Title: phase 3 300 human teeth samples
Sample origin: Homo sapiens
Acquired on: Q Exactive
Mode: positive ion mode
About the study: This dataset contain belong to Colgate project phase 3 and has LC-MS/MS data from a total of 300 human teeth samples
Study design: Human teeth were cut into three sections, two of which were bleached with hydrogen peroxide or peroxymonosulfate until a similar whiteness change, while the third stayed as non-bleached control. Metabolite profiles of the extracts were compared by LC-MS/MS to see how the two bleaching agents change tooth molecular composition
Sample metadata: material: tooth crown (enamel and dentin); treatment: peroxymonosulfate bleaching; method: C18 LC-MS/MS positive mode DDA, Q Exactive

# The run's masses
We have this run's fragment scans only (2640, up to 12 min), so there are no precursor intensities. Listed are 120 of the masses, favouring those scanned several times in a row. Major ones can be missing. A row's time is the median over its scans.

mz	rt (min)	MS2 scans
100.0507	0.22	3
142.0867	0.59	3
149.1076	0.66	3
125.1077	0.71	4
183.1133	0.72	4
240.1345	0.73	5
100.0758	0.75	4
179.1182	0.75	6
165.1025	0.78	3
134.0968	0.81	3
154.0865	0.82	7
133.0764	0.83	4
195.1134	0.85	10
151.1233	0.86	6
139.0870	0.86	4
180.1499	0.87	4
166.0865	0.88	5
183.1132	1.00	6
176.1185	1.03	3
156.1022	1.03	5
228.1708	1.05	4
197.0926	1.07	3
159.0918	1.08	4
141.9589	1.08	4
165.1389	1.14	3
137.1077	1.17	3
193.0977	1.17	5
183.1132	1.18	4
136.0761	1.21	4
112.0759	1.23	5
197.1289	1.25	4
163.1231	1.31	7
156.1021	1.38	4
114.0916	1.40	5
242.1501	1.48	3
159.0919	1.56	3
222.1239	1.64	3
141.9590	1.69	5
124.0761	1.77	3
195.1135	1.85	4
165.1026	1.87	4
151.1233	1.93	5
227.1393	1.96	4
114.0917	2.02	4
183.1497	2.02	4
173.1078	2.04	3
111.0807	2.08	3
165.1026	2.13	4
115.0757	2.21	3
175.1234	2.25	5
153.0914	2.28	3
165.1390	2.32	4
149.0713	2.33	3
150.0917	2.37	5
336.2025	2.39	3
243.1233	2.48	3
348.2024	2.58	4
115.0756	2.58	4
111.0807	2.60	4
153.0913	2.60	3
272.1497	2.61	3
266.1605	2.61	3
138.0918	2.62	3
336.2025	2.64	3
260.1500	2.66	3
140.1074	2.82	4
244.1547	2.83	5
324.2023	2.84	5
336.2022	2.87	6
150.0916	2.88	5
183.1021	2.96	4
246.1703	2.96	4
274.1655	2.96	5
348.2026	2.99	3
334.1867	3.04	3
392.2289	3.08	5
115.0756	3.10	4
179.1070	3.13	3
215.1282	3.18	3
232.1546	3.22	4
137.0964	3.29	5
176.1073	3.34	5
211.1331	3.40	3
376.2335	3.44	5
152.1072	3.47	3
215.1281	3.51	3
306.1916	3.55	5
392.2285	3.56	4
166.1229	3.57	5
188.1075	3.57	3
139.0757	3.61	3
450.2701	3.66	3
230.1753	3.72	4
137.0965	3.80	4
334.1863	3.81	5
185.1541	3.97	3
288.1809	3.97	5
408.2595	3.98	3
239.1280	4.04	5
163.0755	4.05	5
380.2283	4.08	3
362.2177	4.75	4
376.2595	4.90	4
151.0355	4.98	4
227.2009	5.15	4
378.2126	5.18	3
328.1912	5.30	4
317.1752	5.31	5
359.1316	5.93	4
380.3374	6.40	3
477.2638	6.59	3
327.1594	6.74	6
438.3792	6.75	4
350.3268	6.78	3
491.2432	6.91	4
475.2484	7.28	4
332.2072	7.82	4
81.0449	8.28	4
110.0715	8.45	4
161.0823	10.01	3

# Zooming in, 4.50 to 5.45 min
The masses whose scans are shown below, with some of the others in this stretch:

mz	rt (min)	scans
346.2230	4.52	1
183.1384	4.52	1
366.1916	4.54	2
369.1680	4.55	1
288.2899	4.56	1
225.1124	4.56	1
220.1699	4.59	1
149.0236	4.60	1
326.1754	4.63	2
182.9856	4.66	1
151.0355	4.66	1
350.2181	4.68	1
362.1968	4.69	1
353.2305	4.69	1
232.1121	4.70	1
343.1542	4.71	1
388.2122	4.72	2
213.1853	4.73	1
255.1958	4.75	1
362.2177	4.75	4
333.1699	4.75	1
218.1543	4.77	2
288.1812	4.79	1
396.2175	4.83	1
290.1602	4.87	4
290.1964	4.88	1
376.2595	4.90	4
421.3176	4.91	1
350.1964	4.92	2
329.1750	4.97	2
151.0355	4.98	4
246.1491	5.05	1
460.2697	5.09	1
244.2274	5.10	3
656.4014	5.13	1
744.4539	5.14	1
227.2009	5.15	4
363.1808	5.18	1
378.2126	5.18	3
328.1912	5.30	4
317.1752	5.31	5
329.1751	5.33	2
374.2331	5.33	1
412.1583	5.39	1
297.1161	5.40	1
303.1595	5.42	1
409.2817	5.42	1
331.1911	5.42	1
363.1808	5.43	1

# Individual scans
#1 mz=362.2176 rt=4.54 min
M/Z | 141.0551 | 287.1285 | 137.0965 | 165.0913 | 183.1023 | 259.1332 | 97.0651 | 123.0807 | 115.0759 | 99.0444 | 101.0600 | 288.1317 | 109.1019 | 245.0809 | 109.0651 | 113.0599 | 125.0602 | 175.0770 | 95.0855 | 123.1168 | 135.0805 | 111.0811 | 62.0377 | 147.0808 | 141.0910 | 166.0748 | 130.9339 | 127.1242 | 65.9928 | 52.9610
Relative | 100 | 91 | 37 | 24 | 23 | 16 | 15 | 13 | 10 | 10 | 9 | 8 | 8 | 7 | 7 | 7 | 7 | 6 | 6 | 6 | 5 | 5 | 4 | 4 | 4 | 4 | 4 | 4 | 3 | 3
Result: Likely formula C17H28O7 ([M+NH4]+, ion C17H32NO7+).

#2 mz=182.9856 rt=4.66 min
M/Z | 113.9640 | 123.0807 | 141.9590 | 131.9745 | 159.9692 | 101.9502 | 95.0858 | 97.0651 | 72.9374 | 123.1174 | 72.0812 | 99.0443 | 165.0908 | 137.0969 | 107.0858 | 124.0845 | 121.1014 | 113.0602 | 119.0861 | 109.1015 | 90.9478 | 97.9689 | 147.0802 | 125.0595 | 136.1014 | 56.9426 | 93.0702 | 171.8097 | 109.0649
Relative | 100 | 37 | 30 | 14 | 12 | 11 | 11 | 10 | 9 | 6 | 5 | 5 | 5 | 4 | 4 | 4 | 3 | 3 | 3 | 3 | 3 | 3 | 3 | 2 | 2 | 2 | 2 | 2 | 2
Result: Likely inorganic or metal-containing ion.

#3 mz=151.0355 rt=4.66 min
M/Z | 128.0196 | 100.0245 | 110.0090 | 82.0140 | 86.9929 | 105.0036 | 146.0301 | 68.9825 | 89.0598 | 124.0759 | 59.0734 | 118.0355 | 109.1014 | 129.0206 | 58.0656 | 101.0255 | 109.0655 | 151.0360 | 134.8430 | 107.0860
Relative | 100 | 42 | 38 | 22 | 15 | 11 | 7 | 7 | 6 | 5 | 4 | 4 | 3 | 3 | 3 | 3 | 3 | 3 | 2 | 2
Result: Likely magnesium adduct ion: MgC5H7N2O2+.

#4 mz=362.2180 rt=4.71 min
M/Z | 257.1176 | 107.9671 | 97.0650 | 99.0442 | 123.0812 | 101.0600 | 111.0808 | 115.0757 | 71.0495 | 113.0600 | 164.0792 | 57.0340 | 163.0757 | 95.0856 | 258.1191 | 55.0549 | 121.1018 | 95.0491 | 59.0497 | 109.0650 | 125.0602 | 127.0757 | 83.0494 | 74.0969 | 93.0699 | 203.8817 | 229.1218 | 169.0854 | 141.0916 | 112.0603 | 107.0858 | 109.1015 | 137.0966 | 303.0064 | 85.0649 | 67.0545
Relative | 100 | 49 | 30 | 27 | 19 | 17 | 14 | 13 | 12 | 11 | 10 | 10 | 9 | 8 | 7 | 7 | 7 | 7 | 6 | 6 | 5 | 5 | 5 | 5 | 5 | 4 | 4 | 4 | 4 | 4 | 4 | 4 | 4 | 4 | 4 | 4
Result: Tentative composition C17H32NO7+. Much of the strong signal is not assigned to this ion.

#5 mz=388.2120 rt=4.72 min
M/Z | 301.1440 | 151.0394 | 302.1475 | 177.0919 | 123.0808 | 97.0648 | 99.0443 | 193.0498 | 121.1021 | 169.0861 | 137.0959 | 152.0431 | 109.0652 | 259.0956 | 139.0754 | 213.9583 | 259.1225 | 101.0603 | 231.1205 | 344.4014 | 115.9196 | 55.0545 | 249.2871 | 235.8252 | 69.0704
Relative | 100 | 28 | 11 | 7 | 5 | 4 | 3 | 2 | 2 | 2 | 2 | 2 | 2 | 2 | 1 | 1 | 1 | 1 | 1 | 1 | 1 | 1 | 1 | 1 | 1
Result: Tentative composition C22H30NO5+.

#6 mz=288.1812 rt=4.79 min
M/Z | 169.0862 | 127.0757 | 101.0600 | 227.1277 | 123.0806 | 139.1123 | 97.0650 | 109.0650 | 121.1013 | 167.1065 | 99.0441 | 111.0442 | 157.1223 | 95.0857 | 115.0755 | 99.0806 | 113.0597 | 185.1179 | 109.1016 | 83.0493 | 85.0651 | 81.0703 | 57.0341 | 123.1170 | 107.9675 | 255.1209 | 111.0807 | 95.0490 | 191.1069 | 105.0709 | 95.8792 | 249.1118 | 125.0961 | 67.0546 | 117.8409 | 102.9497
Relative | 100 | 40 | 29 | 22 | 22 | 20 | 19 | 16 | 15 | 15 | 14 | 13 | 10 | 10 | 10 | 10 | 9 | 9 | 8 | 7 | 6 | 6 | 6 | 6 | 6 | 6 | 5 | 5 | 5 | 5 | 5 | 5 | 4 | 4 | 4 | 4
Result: Likely formula C14H22O5 ([M+NH4]+, ion C14H26NO5+).

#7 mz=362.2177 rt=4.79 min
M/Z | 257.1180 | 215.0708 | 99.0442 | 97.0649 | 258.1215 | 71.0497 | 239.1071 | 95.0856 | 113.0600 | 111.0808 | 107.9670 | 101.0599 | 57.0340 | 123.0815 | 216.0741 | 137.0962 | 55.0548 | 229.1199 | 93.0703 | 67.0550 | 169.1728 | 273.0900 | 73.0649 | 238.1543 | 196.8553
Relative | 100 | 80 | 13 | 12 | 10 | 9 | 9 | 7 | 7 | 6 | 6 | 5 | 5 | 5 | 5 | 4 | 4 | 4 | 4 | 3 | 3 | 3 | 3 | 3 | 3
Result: The ion is C17H32NO7+. A better scan would help confirm this. Much of the strong signal is not assigned to this ion.

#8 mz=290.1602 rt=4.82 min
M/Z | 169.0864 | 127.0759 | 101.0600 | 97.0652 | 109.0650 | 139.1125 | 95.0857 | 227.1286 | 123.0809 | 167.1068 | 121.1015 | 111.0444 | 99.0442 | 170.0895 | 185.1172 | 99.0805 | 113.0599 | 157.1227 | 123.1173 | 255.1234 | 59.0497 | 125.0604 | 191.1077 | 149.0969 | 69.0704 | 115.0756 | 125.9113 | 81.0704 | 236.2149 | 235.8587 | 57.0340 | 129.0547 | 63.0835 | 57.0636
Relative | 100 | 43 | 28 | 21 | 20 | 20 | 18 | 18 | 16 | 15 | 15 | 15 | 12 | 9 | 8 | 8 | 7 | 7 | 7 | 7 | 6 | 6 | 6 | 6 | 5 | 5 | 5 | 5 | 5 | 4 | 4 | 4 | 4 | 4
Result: Likely formula C13H20O6 ([M+NH4]+, ion C13H24NO6+).
Possible structures for C13H20O6 [M+NH4]+ (probability):
- 6,8-dioxotridecanedioic acid, O=C(O)CCCCC(=O)CC(=O)CCCCC(=O)O (5%)
- CCC1CC(=O)OC(C)CC(=O)OC(C)CC(=O)O1 (3%)
- CC(C)(CC(=O)CC(=O)CC(C)(C)C(=O)O)C(=O)O (in silico) (3%)
- none of these (89%)

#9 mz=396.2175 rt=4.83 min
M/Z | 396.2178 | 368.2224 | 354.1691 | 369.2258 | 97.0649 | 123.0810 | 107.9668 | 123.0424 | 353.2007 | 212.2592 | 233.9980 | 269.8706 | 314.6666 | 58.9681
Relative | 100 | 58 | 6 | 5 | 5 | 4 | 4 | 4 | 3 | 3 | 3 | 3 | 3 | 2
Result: Mass differences fit CO to 368.2224. By mass alone: 97.0649 C6H9O+.

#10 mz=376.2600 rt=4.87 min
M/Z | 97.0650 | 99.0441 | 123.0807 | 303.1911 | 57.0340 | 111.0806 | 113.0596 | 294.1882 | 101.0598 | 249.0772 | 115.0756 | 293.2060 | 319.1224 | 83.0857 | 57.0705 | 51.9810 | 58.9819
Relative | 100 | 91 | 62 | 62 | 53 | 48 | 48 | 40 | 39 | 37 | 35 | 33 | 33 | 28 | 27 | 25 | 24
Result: [M+H]+ of C21H33N3O3; best candidate, uncertain: CC(C)(C)C(=O)Nc1cc(NC(=O)C(C)(C)C)cc(NC(=O)C(C)(C)C)c1. A better scan would help confirm this.
Possible structures for C21H33N3O3 [M+H]+ (probability):
- CC(C)(C)C(=O)Nc1cc(NC(=O)C(C)(C)C)cc(NC(=O)C(C)(C)C)c1 (59%)
- N-[3,5-bis(2-methylbutanoylamino)phenyl]-2-methylbutanamide, CCC(C)C(=O)Nc1cc(NC(=O)C(C)CC)cc(NC(=O)C(C)CC)c1 (4%)
- CC(C)(C)C(=O)Nc1ccc(NC(=O)C(C)(C)C)c(NC(=O)C(C)(C)C)c1 (4%)
- none of these (33%)

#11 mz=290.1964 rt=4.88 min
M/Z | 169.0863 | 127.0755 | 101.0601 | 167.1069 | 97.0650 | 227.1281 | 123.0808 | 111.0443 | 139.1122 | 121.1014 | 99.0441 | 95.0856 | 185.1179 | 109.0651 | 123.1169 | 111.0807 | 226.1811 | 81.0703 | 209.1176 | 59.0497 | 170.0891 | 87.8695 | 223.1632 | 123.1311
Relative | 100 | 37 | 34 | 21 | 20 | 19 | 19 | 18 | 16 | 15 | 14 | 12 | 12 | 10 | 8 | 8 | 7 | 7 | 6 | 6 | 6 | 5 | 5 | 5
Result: Likely formula C14H24O5 ([M+NH4]+, ion C14H28NO5+).

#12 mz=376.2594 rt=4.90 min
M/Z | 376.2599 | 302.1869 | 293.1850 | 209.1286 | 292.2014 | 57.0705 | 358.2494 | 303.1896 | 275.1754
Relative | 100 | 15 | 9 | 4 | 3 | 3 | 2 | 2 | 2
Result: Mass differences fit H2O to 358.2494. Likely CC(C)(C)C(=O)Nc1cc(NC(=O)C(C)(C)C)cc(NC(=O)C(C)(C)C)c1 (C21H33N3O3, [M+H]+).
Possible structures for C21H33N3O3 [M+H]+ (probability):
- CC(C)(C)C(=O)Nc1cc(NC(=O)C(C)(C)C)cc(NC(=O)C(C)(C)C)c1 (76%)
- none of these (24%)

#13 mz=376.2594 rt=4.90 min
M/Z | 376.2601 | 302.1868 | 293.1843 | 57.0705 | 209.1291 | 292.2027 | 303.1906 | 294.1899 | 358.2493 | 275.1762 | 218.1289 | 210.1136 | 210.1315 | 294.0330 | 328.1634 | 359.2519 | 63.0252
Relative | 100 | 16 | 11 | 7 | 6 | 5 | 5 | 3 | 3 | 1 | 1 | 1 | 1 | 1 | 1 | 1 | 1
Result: Mass differences fit H2O to 358.2493. Likely CC(C)(C)C(=O)Nc1cc(NC(=O)C(C)(C)C)cc(NC(=O)C(C)(C)C)c1 (C21H33N3O3, [M+H]+).
Possible structures for C21H33N3O3 [M+H]+ (probability):
- CC(C)(C)C(=O)Nc1cc(NC(=O)C(C)(C)C)cc(NC(=O)C(C)(C)C)c1 (76%)
- none of these (24%)

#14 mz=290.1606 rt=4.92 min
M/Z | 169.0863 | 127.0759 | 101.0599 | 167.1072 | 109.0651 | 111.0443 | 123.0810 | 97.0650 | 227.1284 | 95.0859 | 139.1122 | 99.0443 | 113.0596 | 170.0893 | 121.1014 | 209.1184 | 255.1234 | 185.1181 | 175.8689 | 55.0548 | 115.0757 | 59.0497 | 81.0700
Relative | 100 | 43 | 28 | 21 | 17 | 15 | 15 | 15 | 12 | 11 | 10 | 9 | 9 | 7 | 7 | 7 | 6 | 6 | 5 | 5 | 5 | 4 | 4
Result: Likely formula C13H20O6 ([M+NH4]+, ion C13H24NO6+).
Possible structures for C13H20O6 [M+NH4]+ (probability):
- 6,8-dioxotridecanedioic acid, O=C(O)CCCCC(=O)CC(=O)CCCCC(=O)O (5%)
- CCC1CC(=O)OC(C)CC(=O)OC(C)CC(=O)O1 (3%)
- CC(C)(CC(=O)CC(=O)CC(C)(C)C(=O)O)C(=O)O (in silico) (3%)
- none of these (89%)

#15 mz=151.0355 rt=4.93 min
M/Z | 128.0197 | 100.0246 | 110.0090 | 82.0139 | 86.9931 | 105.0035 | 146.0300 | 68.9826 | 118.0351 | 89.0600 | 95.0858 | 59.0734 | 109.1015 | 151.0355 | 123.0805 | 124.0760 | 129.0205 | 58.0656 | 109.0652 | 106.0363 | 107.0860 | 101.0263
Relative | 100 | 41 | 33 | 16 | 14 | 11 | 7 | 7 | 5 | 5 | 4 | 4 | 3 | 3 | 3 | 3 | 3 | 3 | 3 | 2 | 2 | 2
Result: Likely magnesium adduct ion: MgC5H7N2O2+.

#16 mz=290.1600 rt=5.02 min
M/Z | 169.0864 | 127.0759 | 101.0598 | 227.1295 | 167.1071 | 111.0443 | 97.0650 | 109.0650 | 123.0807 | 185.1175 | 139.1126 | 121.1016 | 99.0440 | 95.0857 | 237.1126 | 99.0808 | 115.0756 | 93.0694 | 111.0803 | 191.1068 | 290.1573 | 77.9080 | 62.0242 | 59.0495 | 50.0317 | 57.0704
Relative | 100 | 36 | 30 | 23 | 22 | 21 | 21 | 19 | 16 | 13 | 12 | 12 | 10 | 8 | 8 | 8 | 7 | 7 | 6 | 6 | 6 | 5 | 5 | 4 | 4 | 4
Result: Likely formula C13H20O6 ([M+NH4]+, ion C13H24NO6+).
Possible structures for C13H20O6 [M+NH4]+ (probability):
- 6,8-dioxotridecanedioic acid, O=C(O)CCCCC(=O)CC(=O)CCCCC(=O)O (5%)
- CCC1CC(=O)OC(C)CC(=O)OC(C)CC(=O)O1 (3%)
- CC(C)(CC(=O)CC(=O)CC(C)(C)C(=O)O)C(=O)O (in silico) (3%)
- none of these (89%)

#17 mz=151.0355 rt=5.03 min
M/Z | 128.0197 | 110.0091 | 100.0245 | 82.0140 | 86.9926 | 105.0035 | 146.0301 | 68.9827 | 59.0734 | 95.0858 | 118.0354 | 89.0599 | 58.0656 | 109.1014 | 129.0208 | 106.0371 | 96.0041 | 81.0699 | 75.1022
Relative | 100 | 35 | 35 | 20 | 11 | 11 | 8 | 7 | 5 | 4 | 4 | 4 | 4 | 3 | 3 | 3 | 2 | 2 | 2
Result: Likely magnesium adduct ion: MgC5H7N2O2+.

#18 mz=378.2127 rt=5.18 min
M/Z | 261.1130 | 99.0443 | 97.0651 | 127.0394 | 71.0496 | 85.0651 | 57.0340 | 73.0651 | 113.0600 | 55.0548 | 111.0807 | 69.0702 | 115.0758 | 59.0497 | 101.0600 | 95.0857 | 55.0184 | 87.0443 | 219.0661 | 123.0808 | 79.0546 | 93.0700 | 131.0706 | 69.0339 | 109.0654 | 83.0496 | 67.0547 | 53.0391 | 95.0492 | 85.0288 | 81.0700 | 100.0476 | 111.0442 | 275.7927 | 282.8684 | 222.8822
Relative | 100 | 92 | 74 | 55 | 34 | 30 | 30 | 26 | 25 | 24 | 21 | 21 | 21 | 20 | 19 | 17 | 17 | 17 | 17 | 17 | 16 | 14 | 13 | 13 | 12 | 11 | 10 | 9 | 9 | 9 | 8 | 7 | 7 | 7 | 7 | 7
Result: Likely formula C17H28O8 ([M+NH4]+, ion C17H32NO8+).

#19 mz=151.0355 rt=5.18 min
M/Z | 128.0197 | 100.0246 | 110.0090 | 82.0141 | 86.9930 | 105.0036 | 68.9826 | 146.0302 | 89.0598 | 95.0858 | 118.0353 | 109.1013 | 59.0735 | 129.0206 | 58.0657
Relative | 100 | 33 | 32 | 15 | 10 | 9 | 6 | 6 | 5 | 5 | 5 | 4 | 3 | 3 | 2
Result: Likely magnesium adduct ion: MgC5H7N2O2+.

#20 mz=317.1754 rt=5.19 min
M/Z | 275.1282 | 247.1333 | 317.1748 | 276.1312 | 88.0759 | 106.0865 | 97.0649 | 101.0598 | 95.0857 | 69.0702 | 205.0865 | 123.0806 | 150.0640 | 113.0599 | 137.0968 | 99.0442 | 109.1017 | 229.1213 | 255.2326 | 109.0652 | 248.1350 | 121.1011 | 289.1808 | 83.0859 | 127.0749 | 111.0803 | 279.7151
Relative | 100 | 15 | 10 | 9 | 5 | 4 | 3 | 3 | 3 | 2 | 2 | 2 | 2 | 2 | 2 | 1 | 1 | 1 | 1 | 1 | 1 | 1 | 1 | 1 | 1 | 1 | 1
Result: Mass differences fit C3H6 to 275.1282. Likely formula C19H24O4 ([M+H]+, ion C19H25O4+).

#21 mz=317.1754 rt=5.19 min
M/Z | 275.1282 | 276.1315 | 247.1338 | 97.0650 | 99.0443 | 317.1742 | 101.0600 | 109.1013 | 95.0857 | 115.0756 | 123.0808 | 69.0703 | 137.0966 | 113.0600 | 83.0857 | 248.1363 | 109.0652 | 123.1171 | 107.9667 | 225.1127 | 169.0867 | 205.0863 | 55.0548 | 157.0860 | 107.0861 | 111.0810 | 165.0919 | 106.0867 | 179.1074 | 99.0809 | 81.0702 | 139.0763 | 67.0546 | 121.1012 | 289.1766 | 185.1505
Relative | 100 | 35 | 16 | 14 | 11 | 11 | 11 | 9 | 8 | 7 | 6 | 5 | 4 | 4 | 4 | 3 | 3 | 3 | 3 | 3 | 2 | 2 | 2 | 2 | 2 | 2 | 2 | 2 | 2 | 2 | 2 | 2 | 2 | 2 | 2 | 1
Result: Mass differences fit C3H6 to 275.1282. Likely formula C19H24O4 ([M+H]+, ion C19H25O4+).

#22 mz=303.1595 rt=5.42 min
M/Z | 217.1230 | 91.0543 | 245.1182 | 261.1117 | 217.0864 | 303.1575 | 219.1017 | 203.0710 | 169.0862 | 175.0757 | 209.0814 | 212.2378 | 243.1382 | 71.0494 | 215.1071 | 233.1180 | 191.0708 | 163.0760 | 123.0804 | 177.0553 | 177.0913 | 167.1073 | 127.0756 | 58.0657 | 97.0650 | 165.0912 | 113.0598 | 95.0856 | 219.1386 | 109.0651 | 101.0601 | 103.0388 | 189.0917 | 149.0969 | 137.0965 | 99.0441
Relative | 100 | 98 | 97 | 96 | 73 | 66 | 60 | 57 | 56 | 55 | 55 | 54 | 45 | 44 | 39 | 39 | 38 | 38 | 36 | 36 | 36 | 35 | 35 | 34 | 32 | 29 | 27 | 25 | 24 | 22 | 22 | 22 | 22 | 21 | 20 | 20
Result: Mass differences fit C3H6 to 261.1117, C2H4O2 to 243.1382. By mass alone: 127.0756 C7H11O2+, 97.0650 C6H9O+, 91.0543 C7H7+, 71.0494 C4H7O+, 58.0657 C3H8N+. Commonly read as 91.0543 (benzyl or tropylium), though other structures fit.

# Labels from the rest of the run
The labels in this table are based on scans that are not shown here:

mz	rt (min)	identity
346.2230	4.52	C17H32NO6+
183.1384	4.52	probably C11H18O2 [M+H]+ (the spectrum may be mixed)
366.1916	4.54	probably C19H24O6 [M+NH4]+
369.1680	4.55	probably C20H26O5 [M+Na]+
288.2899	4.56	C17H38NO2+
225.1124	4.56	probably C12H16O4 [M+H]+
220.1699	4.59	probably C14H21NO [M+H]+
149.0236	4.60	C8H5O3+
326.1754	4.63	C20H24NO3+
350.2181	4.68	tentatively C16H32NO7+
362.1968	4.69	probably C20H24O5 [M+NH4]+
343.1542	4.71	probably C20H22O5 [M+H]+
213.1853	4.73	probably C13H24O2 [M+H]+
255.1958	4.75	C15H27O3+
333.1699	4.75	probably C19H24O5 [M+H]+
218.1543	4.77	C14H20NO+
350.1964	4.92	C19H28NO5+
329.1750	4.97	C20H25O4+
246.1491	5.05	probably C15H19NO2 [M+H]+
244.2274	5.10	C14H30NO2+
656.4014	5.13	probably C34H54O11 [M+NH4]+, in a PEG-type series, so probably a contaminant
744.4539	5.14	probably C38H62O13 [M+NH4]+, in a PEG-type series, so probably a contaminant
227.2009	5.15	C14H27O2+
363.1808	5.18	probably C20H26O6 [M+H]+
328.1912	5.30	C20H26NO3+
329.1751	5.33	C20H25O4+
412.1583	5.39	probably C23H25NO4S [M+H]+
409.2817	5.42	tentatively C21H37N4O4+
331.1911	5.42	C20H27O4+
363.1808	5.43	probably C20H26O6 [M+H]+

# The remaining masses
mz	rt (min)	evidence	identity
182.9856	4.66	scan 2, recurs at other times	probably an inorganic or metal-containing ion (perhaps background, or a peak's tail)
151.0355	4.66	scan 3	probably a magnesium adduct ion
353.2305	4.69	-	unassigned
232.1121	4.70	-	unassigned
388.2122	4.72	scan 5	tentatively C22H30NO5+
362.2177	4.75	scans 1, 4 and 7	probably C17H28O7 [M+NH4]+
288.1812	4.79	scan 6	probably C14H22O5 [M+NH4]+
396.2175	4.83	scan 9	unassigned
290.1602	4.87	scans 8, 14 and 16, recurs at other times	probably C13H20O6 [M+NH4]+ (perhaps background, or a peak's tail)
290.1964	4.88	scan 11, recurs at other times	probably C14H24O5 [M+NH4]+ (perhaps background, or a peak's tail)
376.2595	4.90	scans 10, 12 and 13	likely CC(C)(C)C(=O)Nc1cc(NC(=O)C(C)(C)C)cc(NC(=O)C(C)(C)C)c1, C21H33N3O3 [M+H]+, usually a lab contaminant
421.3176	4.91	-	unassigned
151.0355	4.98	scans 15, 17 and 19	probably a magnesium adduct ion
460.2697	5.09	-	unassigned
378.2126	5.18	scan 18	probably C17H28O8 [M+NH4]+
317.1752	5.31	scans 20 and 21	probably C19H24O4 [M+H]+
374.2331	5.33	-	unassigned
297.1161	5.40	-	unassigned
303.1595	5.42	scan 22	unassigned